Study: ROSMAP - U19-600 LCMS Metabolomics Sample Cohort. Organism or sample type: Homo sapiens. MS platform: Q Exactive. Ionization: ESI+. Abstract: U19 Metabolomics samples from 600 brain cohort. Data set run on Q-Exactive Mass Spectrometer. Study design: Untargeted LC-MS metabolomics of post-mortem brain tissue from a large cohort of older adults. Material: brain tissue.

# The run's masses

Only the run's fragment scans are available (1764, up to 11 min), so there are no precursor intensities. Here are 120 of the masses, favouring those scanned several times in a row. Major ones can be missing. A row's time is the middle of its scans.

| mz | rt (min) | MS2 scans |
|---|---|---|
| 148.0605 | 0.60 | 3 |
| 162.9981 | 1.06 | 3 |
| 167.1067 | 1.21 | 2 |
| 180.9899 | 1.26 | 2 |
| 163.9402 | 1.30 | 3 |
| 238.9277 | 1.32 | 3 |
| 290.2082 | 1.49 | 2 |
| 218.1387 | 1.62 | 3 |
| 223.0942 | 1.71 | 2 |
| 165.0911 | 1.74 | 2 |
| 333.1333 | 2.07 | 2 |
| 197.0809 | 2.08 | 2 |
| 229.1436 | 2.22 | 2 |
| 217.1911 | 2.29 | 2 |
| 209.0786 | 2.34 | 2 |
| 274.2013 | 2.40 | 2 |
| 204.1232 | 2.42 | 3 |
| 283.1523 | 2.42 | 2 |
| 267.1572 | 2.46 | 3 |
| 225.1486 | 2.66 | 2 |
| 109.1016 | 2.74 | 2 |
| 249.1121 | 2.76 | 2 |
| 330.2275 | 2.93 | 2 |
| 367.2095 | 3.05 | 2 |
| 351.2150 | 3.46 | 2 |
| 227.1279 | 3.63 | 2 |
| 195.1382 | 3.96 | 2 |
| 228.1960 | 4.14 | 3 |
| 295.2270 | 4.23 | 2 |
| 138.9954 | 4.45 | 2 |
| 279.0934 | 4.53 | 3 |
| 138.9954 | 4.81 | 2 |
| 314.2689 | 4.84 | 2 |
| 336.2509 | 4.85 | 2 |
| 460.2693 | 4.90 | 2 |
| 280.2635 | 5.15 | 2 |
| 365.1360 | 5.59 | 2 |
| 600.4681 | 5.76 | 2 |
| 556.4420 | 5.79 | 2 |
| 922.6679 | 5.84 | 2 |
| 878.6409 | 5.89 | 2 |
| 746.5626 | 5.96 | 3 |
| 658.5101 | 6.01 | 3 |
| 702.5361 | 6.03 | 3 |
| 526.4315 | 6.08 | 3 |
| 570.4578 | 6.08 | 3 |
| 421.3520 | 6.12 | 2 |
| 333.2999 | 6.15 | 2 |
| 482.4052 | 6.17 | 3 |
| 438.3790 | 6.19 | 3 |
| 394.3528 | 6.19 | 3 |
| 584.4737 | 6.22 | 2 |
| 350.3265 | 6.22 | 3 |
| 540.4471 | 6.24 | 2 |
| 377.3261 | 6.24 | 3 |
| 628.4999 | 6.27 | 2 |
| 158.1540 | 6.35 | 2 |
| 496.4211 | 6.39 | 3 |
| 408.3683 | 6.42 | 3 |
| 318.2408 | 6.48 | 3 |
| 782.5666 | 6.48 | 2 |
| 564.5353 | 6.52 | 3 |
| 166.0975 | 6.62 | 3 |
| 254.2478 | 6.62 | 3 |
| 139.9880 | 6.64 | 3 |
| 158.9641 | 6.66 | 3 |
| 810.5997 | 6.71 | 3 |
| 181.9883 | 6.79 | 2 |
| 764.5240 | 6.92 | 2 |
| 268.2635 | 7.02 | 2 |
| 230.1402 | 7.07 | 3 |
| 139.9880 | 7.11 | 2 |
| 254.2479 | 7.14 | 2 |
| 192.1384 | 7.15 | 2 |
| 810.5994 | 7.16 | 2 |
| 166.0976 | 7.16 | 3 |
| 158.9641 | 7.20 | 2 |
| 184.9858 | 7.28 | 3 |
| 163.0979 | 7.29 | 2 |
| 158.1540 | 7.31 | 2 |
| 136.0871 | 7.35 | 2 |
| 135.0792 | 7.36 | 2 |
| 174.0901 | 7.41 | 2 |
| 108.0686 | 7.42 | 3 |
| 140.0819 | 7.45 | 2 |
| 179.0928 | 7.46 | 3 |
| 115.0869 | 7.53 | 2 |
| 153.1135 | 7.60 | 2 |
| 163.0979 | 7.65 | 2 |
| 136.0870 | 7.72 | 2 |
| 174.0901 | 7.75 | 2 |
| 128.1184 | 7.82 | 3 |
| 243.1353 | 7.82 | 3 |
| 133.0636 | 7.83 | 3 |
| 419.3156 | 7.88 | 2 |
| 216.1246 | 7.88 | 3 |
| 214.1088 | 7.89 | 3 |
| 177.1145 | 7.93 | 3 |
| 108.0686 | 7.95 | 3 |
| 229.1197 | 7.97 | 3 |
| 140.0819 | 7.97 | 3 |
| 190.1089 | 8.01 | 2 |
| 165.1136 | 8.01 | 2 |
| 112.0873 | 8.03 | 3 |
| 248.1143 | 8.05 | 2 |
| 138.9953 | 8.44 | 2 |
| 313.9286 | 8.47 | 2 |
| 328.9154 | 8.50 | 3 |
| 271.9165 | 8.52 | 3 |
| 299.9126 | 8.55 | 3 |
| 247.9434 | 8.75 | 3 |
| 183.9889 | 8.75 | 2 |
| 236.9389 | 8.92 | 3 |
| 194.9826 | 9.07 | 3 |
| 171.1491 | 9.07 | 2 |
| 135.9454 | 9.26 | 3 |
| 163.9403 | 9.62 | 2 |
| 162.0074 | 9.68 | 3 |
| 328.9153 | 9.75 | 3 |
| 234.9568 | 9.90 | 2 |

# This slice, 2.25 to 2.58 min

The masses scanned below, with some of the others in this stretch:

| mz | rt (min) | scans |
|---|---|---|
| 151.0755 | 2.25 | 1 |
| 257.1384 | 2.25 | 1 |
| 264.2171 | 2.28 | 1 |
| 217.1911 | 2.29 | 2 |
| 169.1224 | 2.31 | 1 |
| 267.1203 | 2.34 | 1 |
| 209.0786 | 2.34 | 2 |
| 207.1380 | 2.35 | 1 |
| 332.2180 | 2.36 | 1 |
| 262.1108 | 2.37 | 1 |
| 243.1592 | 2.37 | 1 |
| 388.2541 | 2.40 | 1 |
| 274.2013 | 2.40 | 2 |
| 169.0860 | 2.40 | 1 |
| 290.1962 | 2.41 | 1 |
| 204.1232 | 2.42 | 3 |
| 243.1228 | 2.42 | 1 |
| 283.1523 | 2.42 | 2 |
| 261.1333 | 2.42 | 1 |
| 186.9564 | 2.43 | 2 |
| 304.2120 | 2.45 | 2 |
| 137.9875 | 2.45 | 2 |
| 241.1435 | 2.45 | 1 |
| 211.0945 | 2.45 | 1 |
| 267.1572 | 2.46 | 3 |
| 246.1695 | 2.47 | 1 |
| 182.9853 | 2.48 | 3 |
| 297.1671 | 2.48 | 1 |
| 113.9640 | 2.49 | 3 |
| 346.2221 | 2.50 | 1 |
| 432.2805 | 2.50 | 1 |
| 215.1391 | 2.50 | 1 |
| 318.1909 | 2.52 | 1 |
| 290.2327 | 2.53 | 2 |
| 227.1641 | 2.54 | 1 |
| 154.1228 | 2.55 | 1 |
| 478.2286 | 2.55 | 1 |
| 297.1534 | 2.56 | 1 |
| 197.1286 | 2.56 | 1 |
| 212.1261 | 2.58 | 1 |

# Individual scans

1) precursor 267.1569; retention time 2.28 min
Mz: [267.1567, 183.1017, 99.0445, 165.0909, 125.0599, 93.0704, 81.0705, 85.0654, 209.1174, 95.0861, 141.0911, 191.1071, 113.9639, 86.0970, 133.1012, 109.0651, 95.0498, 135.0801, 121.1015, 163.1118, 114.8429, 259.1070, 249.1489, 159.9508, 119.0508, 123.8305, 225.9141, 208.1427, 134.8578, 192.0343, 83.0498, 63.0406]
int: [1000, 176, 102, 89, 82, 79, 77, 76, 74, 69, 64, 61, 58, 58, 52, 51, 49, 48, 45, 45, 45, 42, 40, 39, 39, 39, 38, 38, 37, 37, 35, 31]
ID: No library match. No formula scored well. By mass alone: 141.0911 C8H13O2+, 99.0445 C5H7O2+, 95.0861 C7H11+, 86.0970 C5H12N+, 85.0654 C5H9O+, 83.0498 C5H7O+, 81.0705 C6H9+. Commonly read as 86.0970 (leucine or isoleucine immonium), though other structures fit.

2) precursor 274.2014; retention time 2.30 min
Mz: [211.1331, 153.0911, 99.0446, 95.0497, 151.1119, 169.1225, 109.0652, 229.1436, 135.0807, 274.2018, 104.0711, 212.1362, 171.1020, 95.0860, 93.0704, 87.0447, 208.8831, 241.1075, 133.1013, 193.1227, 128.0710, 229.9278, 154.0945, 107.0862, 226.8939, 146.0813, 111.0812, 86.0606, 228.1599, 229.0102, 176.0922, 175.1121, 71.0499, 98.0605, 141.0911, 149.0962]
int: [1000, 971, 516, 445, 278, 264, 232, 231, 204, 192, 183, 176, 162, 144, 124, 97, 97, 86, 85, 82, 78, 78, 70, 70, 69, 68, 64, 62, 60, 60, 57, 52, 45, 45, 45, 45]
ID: Ion formula probably C14H28NO4+. Estimated probability 0.72.
Assigned peaks:
- 71.0499 = C4H7O+
- 87.0447 = C4H7O2+ (loss of C10H21NO2)
- 93.0704 = C7H9+
- 95.0497 = C6H7O+
- 95.0860 = C7H11+ (loss of C7H17NO4)
- 99.0446 = C5H7O2+ (loss of C9H21NO2)
- 107.0862 = C8H11+
- 109.0652 = C7H9O+
- 111.0812 = C7H11O+ (loss of C7H17NO3)
- 133.1013 = C10H13+
- 135.0807 = C9H11O+
- 141.0911 = C8H13O2+ (loss of C6H15NO2)
- 149.0962 = C10H13O+
- 169.1225 = C10H17O2+ (loss of C4H11NO2)
- 171.1020 = C9H15O3+ (loss of C5H13NO)
- 175.1121 = C12H15O+
- 176.0922 = C7H14NO4+ (loss of C7H14)
- 193.1227 = C12H17O2+
- 211.1331 = C12H19O3+
- 228.1599 = C12H22NO3+ (loss of C2H6O)
- 229.1436 = C12H21O4+ (loss of C2H7N)
- 274.2018 = precursor

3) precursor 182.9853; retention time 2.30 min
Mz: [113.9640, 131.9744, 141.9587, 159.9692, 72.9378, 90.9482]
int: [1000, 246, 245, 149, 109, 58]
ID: Likely inorganic or metal-containing ion. Estimated probability 0.80.

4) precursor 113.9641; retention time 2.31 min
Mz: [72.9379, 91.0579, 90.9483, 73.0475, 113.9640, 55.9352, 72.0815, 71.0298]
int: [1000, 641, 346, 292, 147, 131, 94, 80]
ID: Probably not a sample metabolite as such: iron adduct ion, FeC2H4NO+. Estimated probability 0.97.

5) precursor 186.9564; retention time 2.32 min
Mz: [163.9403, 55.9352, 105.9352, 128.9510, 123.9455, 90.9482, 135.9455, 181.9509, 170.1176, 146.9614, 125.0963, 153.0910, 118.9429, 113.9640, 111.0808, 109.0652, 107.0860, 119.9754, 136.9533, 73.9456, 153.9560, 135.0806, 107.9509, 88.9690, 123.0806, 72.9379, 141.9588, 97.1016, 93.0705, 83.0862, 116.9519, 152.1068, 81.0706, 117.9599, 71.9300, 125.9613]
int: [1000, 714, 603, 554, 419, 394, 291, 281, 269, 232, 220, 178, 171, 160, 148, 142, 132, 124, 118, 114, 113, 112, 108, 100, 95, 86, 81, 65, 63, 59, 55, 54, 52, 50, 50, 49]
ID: Likely inorganic or metal-containing ion. Estimated probability 0.80.

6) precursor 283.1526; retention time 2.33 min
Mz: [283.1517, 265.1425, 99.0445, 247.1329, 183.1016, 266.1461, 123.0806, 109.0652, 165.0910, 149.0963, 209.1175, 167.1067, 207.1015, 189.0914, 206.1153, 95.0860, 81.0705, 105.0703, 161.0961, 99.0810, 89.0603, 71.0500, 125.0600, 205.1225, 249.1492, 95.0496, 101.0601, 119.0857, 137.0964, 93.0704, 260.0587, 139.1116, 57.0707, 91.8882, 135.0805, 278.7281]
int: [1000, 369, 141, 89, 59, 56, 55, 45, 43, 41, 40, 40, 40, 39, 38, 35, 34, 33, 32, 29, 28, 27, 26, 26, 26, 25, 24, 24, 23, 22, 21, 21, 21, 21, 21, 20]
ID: Likely formula C13H24O5 ([M+Na]+, ion C13H24NaO5+). This scan alone may not settle the call. Estimated probability 0.71.
Assigned peaks:
- 57.0707 = C4H9+
- 71.0500 = C4H7O+
- 81.0705 = C6H9+
- 89.0603 = C4H9O2+ (loss of C9H15NaO3)
- 93.0704 = C7H9+
- 95.0496 = C6H7O+
- 95.0860 = C7H11+ (loss of C6H13NaO5)
- 99.0445 = C5H7O2+ (loss of C8H17NaO3)
- 99.0810 = C6H11O+ (loss of C7H13NaO4)
- 101.0601 = C5H9O2+ (loss of C8H15NaO3)
- 105.0703 = C8H9+
- 109.0652 = C7H9O+
- 119.0857 = C9H11+
- 123.0806 = C8H11O+
- 125.0600 = C7H9O2+
- 135.0805 = C9H11O+
- 137.0964 = C9H13O+
- 139.1116 = C9H15O+ (loss of C4H9NaO4)
- 149.0963 = C10H13O+
- 161.0961 = C11H13O+
- 165.0910 = C10H13O2+
- 167.1067 = C10H15O2+
- 183.1016 = C10H15O3+
- 205.1225 = C13H17O2+
- 209.1175 = C12H17O3+
- 265.1425 = C13H22NaO4+ (loss of H2O)
- 283.1517 = precursor

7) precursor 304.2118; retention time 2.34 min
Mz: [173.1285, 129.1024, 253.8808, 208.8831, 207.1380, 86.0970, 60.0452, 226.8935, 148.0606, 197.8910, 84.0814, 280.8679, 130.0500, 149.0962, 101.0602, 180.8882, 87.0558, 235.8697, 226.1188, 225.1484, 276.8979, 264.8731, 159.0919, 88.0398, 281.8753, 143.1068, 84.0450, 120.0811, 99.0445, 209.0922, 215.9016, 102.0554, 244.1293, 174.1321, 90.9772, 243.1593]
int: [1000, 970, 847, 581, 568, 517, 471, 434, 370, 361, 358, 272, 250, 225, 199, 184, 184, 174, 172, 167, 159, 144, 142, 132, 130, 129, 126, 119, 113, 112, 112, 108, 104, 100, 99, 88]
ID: Ion formula probably C15H30NO5+. This scan alone may not settle the call. Some main peaks are unassigned, so the spectrum may be mixed.

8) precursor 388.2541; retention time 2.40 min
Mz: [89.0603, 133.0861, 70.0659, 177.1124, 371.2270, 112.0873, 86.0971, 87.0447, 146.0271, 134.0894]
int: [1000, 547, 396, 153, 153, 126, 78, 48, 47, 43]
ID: The ion is C16H38NO9+. Estimated probability 0.99. Class: Organooxygen compounds.
Assigned peaks:
- 87.0447 = C4H7O2+
- 89.0603 = C4H9O2+
- 133.0861 = C6H13O3+
- 177.1124 = C8H17O4+

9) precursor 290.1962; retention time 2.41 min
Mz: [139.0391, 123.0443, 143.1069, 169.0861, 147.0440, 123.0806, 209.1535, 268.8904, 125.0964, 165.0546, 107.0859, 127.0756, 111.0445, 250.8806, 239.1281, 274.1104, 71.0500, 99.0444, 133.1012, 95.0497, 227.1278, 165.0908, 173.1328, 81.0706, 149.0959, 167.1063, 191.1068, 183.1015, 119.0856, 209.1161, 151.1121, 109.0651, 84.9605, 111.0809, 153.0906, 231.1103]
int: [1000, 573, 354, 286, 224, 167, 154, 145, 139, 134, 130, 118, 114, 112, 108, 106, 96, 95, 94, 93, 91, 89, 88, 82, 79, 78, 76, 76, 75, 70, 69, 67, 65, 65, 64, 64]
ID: Ion formula probably C14H28NO5+. Estimated probability 0.59.
Assigned peaks:
- 71.0500 = C4H7O+
- 81.0706 = C6H9+
- 95.0497 = C6H7O+
- 99.0444 = C5H7O2+ (loss of C9H21NO3)
- 107.0859 = C8H11+
- 109.0651 = C7H9O+
- 111.0445 = C6H7O2+
- 111.0809 = C7H11O+ (loss of C7H17NO4)
- 119.0856 = C9H11+
- 123.0443 = C7H7O2+
- 123.0806 = C8H11O+
- 125.0964 = C8H13O+ (loss of C6H15NO4)
- 127.0756 = C7H11O2+ (loss of C7H17NO3)
- 133.1012 = C10H13+
- 139.0391 = C7H7O3+
- 143.1069 = C8H15O2+ (loss of C6H13NO3)
- 147.0440 = C9H7O2+
- 149.0959 = C10H13O+
- 151.1121 = C10H15O+
- 153.0906 = C9H13O2+
- 173.1328 = C13H17+
- 191.1068 = C12H15O2+
- 209.1535 = C13H21O2+
- 227.1278 = C12H19O4+

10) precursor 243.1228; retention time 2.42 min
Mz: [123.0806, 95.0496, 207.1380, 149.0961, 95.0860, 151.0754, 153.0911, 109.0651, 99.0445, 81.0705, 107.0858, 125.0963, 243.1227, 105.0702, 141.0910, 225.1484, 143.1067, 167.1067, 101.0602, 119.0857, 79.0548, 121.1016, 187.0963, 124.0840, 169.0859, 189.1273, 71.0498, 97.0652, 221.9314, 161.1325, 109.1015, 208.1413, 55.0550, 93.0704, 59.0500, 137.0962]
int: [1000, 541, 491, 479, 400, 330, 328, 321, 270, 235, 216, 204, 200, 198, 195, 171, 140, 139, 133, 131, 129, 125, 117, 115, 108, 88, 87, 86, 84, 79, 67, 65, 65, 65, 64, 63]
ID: Likely formula C12H18O5 ([M+H]+, ion C12H19O5+). Estimated probability 0.87.
Assigned peaks:
- 55.0550 = C4H7+ (loss of C8H12O5)
- 59.0500 = C3H7O+ (loss of C9H12O4)
- 71.0498 = C4H7O+ (loss of C8H12O4)
- 79.0548 = C6H7+ (loss of C6H12O5)
- 81.0705 = C6H9+ (loss of C6H10O5)
- 93.0704 = C7H9+ (loss of C5H10O5)
- 95.0496 = C6H7O+ (loss of C6H12O4)
- 95.0860 = C7H11+ (loss of C5H8O5)
- 97.0652 = C6H9O+ (loss of C6H10O4)
- 99.0445 = C5H7O2+ (loss of C7H12O3)
- 101.0602 = C5H9O2+ (loss of C7H10O3)
- 105.0702 = C8H9+ (loss of C4H10O5)
- 107.0858 = C8H11+ (loss of C4H8O5)
- 109.0651 = C7H9O+ (loss of C5H10O4)
- 109.1015 = C8H13+ (loss of C4H6O5)
- 119.0857 = C9H11+ (loss of C3H8O5)
- 121.1016 = C9H13+ (loss of C3H6O5)
- 123.0806 = C8H11O+ (loss of C4H8O4)
- 125.0963 = C8H13O+ (loss of C4H6O4)
- 137.0962 = C9H13O+ (loss of C3H6O4)
- 141.0910 = C8H13O2+ (loss of C4H6O3)
- 143.1067 = C8H15O2+ (loss of C4H4O3)
- 149.0961 = C10H13O+ (loss of C2H6O4)
- 151.0754 = C9H11O2+ (loss of C3H8O3)
- 153.0911 = C9H13O2+ (loss of C3H6O3)
- 167.1067 = C10H15O2+ (loss of C2H4O3)
- 169.0859 = C9H13O3+ (loss of C3H6O2)
- 187.0963 = C9H15O4+ (loss of C3H4O)
- 243.1227 = precursor

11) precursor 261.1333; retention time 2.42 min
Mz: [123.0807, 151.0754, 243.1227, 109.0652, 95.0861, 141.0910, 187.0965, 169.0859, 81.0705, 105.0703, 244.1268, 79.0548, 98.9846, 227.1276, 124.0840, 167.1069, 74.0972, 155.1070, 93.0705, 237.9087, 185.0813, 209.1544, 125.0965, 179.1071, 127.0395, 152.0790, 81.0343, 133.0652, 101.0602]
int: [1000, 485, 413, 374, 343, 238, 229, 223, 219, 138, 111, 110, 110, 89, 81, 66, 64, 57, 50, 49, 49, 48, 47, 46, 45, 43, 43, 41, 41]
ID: Likely formula C12H20O6 ([M+H]+, ion C12H21O6+). Estimated probability 0.79.
Assigned peaks:
- 79.0548 = C6H7+ (loss of C6H14O6)
- 81.0343 = C5H5O+ (loss of C7H16O5)
- 81.0705 = C6H9+ (loss of C6H12O6)
- 93.0705 = C7H9+ (loss of C5H12O6)
- 95.0861 = C7H11+ (loss of C5H10O6)
- 101.0602 = C5H9O2+ (loss of C7H12O4)
- 105.0703 = C8H9+
- 109.0652 = C7H9O+ (loss of C5H12O5)
- 123.0807 = C8H11O+ (loss of C4H10O5)
- 125.0965 = C8H13O+ (loss of C4H8O5)
- 127.0395 = C6H7O3+ (loss of C6H14O3)
- 133.0652 = C9H9O+
- 141.0910 = C8H13O2+ (loss of C4H8O4)
- 151.0754 = C9H11O2+
- 155.1070 = C9H15O2+ (loss of C3H6O4)
- 167.1069 = C10H15O2+ (loss of C2H6O4)
- 169.0859 = C9H13O3+ (loss of C3H8O3)
- 179.1071 = C11H15O2+
- 185.0813 = C9H13O4+ (loss of C3H8O2)
- 187.0965 = C9H15O4+ (loss of C3H6O2)
- 243.1227 = C12H19O5+ (loss of H2O)

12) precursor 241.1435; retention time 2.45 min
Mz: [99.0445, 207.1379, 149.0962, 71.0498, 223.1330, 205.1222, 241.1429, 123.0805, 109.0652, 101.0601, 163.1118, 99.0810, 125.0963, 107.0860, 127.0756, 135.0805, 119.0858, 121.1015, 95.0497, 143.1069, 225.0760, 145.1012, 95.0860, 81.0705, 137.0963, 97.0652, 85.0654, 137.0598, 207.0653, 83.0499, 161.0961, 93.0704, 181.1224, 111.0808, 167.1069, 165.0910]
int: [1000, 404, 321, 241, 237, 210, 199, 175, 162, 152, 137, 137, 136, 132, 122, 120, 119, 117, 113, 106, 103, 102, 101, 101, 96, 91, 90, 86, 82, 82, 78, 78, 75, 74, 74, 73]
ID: The ion is C13H21O4+. Estimated probability 0.98.
Assigned peaks:
- 71.0498 = C4H7O+ (loss of C9H14O3)
- 81.0705 = C6H9+ (loss of C7H12O4)
- 83.0499 = C5H7O+ (loss of C8H14O3)
- 85.0654 = C5H9O+ (loss of C8H12O3)
- 93.0704 = C7H9+ (loss of C6H12O4)
- 95.0497 = C6H7O+ (loss of C7H14O3)
- 95.0860 = C7H11+ (loss of C6H10O4)
- 97.0652 = C6H9O+ (loss of C7H12O3)
- 99.0445 = C5H7O2+ (loss of C8H14O2)
- 99.0810 = C6H11O+ (loss of C7H10O3)
- 101.0601 = C5H9O2+ (loss of C8H12O2)
- 107.0860 = C8H11+ (loss of C5H10O4)
- 109.0652 = C7H9O+ (loss of C6H12O3)
- 111.0808 = C7H11O+ (loss of C6H10O3)
- 119.0858 = C9H11+ (loss of C4H10O4)
- 121.1015 = C9H13+ (loss of C4H8O4)
- 123.0805 = C8H11O+ (loss of C5H10O3)
- 125.0963 = C8H13O+ (loss of C5H8O3)
- 127.0756 = C7H11O2+ (loss of C6H10O2)
- 135.0805 = C9H11O+ (loss of C4H10O3)
- 137.0598 = C8H9O2+ (loss of C5H12O2)
- 137.0963 = C9H13O+ (loss of C4H8O3)
- 143.1069 = C8H15O2+ (loss of C5H6O2)
- 145.1012 = C11H13+
- 149.0962 = C10H13O+ (loss of C3H8O3)
- 161.0961 = C11H13O+
- 163.1118 = C11H15O+ (loss of C2H6O3)
- 165.0910 = C10H13O2+ (loss of C3H8O2)
- 167.1069 = C10H15O2+ (loss of C3H6O2)
- 181.1224 = C11H17O2+ (loss of C2H4O2)
- 205.1222 = C13H17O2+ (loss of 2 H2O)
- 223.1330 = C13H19O3+ (loss of H2O)
- 241.1429 = precursor

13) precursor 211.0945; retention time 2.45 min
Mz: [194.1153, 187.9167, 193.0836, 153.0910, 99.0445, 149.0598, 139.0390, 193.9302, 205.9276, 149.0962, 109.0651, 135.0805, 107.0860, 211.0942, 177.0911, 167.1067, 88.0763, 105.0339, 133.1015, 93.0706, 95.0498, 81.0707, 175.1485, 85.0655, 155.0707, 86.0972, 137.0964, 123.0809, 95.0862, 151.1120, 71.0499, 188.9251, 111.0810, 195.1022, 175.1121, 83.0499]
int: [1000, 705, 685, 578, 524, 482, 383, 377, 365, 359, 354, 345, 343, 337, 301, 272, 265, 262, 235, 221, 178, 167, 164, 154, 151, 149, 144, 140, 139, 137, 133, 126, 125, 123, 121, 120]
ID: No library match. No formula scored well. Losses from the precursor: H2O to 193.0836. By mass alone: 155.0707 C8H11O3+, 139.0390 C7H7O3+, 135.0805 C9H11O+, 111.0810 C7H11O+, 99.0445 C5H7O2+, 95.0862 C7H11+, 88.0763 C4H10NO+.

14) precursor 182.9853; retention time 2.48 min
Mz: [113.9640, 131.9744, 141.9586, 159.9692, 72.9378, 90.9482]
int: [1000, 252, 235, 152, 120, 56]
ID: Likely inorganic or metal-containing ion. Estimated probability 0.80.

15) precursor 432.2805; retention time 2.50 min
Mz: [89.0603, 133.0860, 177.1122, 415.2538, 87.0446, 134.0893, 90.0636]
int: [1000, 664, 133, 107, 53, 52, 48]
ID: [M+NH4]+ of C18H38O10, probably Nonaethylene glycol, OCCOCCOCCOCCOCCOCCOCCOCCOCCO. Estimated probability 0.88.
Assigned peaks:
- 87.0446 = C4H7O2+
- 89.0603 = C4H9O2+ (piece *CCOCCO)
- 133.0860 = C6H13O3+ (piece *CCOCCOCCO)
- 177.1122 = C8H17O4+ (piece *CCOCCOCCOCCO)
- 415.2538 = C18H39O10+ (loss of NH3)
Possible structures for C18H38O10 [M+NH4]+ (probability):
- 0.88 Nonaethylene glycol, OCCOCCOCCOCCOCCOCCOCCOCCOCCO
- 0.12 none of these

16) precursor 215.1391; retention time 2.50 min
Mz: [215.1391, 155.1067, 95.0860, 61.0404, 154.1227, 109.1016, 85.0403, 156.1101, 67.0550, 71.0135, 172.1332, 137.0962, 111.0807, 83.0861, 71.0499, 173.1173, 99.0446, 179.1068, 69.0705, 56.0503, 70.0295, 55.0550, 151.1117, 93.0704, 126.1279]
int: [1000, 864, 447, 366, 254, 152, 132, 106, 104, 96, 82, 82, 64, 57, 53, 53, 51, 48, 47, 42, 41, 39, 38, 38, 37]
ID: Tentatively Dethiobiotin, CC1NC(=O)NC1CCCCCC(=O)O (C10H18N2O3, [M+H]+). Estimated probability 0.58.
Assigned peaks:
- 55.0550 = C4H7+ (loss of C6H12N2O3)
- 56.0503 = C3H6N+ (loss of C7H13NO3)
- 67.0550 = C5H7+ (loss of C5H12N2O3)
- 69.0705 = C5H9+ (loss of C5H10N2O3)
- 70.0295 = C3H4NO+ (loss of C7H15NO2)
- 71.0135 = C3H3O2+ (loss of C7H16N2O)
- 71.0499 = C4H7O+ (loss of C6H12N2O2)
- 83.0861 = C6H11+ (loss of C4H8N2O3)
- 85.0403 = C3H5N2O+ (loss of C7H14O2)
- 93.0704 = C7H9+ (loss of C3H10N2O3)
- 95.0860 = C7H11+ (loss of C3H8N2O3)
- 99.0446 = C5H7O2+ (loss of C5H12N2O)
- 109.1016 = C8H13+ (loss of C2H6N2O3)
- 111.0807 = C7H11O+ (loss of C3H8N2O2)
- 126.1279 = C8H16N+ (loss of C2H3NO3)
- 137.0962 = C9H13O+ (loss of CH6N2O2)
- 154.1227 = C9H16NO+ (loss of CH3NO2)
- 155.1067 = C9H15O2+ (loss of CH4N2O)
- 172.1332 = C9H18NO2+ (loss of HNCO)
- 173.1173 = C9H17O3+ (loss of CH2N2)
- 215.1391 = precursor
Possible structures for C10H18N2O3 [M+H]+ (probability):
- 0.58 Dethiobiotin, CC1NC(=O)NC1CCCCCC(=O)O
- 0.42 none of these

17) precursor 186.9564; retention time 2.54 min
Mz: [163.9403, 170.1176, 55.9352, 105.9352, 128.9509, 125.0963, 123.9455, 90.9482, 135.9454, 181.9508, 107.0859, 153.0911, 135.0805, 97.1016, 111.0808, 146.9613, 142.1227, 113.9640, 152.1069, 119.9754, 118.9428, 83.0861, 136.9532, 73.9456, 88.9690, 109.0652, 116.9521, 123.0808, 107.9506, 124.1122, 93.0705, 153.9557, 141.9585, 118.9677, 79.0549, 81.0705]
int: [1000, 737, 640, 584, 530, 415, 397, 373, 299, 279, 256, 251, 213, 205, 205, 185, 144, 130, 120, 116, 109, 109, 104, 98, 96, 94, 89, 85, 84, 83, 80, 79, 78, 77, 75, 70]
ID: Likely inorganic or metal-containing ion. Estimated probability 0.80.

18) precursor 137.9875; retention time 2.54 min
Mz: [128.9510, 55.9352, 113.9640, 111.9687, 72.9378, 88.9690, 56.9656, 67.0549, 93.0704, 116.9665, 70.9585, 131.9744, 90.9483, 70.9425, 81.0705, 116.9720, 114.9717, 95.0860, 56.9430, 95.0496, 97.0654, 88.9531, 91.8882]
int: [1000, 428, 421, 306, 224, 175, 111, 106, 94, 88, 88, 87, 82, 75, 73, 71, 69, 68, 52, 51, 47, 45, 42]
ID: Likely inorganic or metal-containing ion. Estimated probability 0.80.

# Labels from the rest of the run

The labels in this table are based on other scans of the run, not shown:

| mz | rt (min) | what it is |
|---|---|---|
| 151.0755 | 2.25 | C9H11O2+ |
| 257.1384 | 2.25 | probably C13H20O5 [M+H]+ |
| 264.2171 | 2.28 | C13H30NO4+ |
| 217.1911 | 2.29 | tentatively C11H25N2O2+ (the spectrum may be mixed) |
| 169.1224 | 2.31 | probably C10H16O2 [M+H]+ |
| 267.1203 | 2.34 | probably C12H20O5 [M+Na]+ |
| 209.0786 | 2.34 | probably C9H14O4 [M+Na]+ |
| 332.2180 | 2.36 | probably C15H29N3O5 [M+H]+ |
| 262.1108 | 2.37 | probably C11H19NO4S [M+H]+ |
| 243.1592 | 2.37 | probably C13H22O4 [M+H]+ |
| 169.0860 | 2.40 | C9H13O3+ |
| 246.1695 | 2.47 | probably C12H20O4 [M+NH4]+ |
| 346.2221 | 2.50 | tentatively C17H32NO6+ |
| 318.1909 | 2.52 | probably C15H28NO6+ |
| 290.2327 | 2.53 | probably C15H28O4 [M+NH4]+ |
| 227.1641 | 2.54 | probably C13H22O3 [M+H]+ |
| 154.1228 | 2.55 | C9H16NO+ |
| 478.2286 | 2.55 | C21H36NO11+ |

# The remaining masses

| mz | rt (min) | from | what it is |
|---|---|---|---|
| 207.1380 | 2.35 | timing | probably [M+H-2H2O]+ of the molecule that gives 243.1592 (C13H22O4) |
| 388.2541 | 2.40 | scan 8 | C16H38NO9+ |
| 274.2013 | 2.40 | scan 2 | tentatively C14H28NO4+ |
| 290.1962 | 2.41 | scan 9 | tentatively C14H28NO5+ |
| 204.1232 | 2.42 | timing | probably [M+NH4]+ of the molecule that gives 209.0786 (C9H14O4) |
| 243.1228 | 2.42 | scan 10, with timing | probably [M+H-H2O]+ of the molecule that gives 261.1333 (C12H20O6) |
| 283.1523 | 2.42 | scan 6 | probably C13H24O5 [M+Na]+ |
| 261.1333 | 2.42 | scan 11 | probably C12H20O6 [M+H]+ |
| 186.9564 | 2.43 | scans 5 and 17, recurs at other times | probably an inorganic or metal-containing ion (perhaps background, or a peak's tail) |
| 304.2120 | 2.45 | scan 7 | tentatively C15H30NO5+ (the spectrum may be mixed) |
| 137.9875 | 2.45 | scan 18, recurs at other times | probably an inorganic or metal-containing ion (perhaps background, or a peak's tail) |
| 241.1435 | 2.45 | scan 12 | C13H21O4+ |
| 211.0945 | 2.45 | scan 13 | not assigned |
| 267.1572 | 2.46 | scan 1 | not assigned |
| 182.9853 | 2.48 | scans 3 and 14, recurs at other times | probably an inorganic or metal-containing ion (perhaps background, or a peak's tail) |
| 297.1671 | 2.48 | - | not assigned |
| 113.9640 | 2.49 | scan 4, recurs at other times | probably an iron adduct ion (perhaps background, or a peak's tail) |
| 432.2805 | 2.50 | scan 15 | likely Nonaethylene glycol, C18H38O10 [M+NH4]+, usually a lab contaminant |
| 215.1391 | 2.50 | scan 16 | tentatively Dethiobiotin, C10H18N2O3 [M+H]+ |
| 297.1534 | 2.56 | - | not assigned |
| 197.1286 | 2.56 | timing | probably [M+H-H2O]+ of the molecule that gives 215.1391 (tentatively Dethiobiotin) |
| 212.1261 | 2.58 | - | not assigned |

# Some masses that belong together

- At 2.34 min, 2 masses probably come from one molecule, C9H14O4: 209.0786 [M+Na]+ and 204.1232 [M+NH4]+.
- At 2.37 min, 2 masses probably come from one molecule, C13H22O4: 243.1592 [M+H]+ and 207.1380 [M+H-2H2O]+.
- At 2.42 min, 2 masses probably come from one molecule, C12H20O6: 261.1333 [M+H]+ and 243.1228 [M+H-H2O]+.
- At 2.50 min, 2 masses probably come from one molecule, tentatively Dethiobiotin (C10H18N2O3): 215.1391 [M+H]+ and 197.1286 [M+H-H2O]+.